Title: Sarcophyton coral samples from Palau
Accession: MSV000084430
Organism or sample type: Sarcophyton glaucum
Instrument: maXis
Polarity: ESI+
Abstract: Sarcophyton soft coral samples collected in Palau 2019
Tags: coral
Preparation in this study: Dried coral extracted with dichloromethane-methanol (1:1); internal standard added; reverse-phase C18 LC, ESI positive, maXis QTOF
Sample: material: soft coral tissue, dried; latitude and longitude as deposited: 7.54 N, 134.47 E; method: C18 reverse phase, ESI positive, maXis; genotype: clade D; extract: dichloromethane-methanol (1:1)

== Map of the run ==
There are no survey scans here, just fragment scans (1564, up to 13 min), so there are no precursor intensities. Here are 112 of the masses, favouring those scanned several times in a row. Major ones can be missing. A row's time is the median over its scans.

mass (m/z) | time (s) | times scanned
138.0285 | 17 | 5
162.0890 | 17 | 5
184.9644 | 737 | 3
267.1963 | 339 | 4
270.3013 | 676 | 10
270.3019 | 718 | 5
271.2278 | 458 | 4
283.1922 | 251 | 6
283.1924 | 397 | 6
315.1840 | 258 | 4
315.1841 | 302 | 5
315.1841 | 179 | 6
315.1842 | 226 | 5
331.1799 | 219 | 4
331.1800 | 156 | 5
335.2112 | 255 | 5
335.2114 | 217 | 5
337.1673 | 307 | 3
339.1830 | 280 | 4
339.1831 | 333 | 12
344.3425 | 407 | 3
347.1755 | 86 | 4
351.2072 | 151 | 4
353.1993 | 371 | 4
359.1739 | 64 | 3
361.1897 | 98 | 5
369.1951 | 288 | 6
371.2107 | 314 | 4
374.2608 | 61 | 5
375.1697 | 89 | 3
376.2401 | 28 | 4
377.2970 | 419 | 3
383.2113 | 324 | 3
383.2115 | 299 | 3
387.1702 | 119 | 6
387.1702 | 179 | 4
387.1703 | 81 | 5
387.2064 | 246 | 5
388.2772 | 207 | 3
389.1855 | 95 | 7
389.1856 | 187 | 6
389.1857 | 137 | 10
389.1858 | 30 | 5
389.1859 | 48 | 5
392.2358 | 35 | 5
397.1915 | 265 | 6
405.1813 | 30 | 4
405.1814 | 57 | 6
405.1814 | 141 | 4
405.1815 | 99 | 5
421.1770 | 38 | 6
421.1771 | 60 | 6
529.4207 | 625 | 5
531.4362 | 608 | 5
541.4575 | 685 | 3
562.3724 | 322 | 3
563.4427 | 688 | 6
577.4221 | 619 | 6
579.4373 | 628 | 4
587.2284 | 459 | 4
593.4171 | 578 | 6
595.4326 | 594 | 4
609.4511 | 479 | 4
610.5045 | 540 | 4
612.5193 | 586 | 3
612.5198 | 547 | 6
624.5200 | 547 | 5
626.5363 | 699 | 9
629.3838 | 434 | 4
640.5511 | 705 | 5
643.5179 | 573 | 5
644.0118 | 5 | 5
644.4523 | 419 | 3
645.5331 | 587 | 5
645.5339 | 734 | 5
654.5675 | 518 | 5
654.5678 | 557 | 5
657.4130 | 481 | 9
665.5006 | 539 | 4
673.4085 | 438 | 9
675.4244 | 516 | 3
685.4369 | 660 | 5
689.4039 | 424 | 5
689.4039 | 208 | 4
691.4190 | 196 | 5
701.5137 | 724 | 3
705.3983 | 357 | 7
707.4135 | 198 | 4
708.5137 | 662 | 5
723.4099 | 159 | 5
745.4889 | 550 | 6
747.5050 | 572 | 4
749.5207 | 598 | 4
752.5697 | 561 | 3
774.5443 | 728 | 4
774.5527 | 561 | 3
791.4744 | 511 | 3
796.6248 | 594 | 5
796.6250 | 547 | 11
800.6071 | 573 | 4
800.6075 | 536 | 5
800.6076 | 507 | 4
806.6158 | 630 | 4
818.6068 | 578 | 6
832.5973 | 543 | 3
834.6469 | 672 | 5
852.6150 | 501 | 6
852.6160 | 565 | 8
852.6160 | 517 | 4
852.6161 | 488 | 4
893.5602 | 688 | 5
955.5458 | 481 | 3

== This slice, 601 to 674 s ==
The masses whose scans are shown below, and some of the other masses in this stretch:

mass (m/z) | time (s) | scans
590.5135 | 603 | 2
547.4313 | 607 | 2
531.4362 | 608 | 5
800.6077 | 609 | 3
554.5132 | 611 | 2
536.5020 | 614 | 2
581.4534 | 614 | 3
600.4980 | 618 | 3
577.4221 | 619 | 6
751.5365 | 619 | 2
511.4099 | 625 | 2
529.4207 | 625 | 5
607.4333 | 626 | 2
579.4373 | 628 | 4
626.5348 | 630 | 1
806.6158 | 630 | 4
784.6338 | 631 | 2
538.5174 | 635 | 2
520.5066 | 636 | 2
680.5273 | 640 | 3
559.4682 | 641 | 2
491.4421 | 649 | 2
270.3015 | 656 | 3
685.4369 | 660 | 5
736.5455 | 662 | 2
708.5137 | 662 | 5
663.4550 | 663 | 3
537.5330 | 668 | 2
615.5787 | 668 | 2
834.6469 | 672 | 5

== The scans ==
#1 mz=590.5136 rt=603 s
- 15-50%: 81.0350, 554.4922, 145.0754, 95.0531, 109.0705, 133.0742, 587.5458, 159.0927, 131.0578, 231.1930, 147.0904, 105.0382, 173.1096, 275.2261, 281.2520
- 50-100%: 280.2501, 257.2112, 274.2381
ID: Precursor loses 2 H2O to 554.4922. By mass alone: 145.0754 C9H9N2+.

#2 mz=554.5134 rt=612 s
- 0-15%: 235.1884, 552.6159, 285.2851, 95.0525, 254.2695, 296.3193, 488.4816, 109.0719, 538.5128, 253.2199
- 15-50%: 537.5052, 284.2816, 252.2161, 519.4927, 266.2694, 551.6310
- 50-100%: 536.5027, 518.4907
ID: Precursor loses H2O to 536.5027, 2 H2O to 518.4907.

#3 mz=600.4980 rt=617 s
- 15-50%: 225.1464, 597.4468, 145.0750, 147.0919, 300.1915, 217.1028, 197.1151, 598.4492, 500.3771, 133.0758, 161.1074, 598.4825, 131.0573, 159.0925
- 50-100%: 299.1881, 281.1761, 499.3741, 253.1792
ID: By mass alone: 161.1074 C10H13N2+, 147.0919 C9H11N2+.

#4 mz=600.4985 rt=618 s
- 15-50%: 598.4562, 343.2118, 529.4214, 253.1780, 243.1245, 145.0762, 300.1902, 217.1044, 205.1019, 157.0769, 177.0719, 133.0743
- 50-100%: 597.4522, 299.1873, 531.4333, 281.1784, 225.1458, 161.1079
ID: By mass alone: 161.1079 C10H13N2+, 145.0762 C9H9N2+.

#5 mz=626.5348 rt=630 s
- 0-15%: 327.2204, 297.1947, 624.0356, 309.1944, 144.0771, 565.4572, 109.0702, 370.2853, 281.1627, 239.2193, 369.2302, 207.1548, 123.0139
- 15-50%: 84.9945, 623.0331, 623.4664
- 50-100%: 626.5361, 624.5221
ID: By mass alone: 144.0771 C5H10N3O2+. Formula candidates: C37H72NO6+, score 0.08.

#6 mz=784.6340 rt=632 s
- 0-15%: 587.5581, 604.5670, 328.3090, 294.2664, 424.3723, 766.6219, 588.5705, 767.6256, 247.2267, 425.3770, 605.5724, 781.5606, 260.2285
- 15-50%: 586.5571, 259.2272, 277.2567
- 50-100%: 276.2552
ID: Precursor loses H2O to 766.6219, C6H12O6 to 604.5670.

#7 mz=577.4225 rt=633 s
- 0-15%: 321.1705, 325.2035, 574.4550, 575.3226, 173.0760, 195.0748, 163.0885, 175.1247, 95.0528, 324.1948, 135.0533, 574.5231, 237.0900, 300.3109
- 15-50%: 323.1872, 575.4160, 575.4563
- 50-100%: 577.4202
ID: Unknown.

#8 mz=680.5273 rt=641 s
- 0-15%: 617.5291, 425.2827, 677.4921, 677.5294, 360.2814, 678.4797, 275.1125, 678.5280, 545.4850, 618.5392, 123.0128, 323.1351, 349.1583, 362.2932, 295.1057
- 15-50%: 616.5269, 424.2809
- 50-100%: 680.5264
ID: Ion formula probably C43H70NO5+.

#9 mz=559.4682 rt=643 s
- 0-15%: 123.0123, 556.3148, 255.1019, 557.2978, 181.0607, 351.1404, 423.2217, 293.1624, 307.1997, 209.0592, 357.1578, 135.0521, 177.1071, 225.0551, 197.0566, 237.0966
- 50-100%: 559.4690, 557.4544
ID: Formula candidates: C31H63N2O6+, score 0.12.

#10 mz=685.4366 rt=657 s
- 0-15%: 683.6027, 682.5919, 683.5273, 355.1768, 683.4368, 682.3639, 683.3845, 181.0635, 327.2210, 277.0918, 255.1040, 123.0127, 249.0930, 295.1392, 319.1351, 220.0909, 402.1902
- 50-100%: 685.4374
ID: Ion formula probably C42H63NaO4P+. Another ion of the same compound would help confirm this.

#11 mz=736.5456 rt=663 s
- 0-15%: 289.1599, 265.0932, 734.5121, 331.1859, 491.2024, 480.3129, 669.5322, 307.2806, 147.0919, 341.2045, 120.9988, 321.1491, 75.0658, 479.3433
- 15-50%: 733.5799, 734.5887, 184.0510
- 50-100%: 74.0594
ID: By mass alone: 147.0919 C9H11N2+.

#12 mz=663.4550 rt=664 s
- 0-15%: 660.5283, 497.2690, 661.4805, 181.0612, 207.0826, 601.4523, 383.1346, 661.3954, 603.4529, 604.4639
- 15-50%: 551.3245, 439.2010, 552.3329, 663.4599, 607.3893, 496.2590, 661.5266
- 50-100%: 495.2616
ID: Composition C42H64O4P+; not identified further.

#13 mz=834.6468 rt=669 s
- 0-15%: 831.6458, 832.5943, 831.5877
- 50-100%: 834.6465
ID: Ion formula probably C47H89NNaO9+. Another ion of the same compound would help confirm this.

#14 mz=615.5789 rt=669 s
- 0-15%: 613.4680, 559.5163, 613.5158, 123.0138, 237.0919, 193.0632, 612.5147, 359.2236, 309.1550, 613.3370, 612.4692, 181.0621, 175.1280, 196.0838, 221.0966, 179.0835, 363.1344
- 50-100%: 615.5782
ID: Reads as inorganic or metal-containing ion. A better scan would help confirm this. (p = 0.75)

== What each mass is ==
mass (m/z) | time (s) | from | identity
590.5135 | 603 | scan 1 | no label
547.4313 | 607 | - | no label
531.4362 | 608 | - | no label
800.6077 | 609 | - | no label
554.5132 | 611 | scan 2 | no label
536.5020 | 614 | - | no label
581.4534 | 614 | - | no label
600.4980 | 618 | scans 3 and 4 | no label
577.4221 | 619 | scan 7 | no label
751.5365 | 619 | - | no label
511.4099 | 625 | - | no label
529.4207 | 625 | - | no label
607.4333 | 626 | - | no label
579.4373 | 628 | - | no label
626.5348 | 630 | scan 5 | no label
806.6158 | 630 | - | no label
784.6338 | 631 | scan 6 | no label
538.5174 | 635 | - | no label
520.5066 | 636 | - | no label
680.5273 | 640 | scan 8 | tentatively C43H70NO5+
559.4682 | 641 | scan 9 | no label
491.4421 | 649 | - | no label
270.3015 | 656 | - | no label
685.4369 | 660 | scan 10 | tentatively C42H63NaO4P+
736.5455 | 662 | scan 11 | no label
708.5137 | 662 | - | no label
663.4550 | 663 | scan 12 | probably C42H64O4P+
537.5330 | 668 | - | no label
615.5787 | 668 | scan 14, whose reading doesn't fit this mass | no label
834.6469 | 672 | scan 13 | tentatively C47H89NNaO9+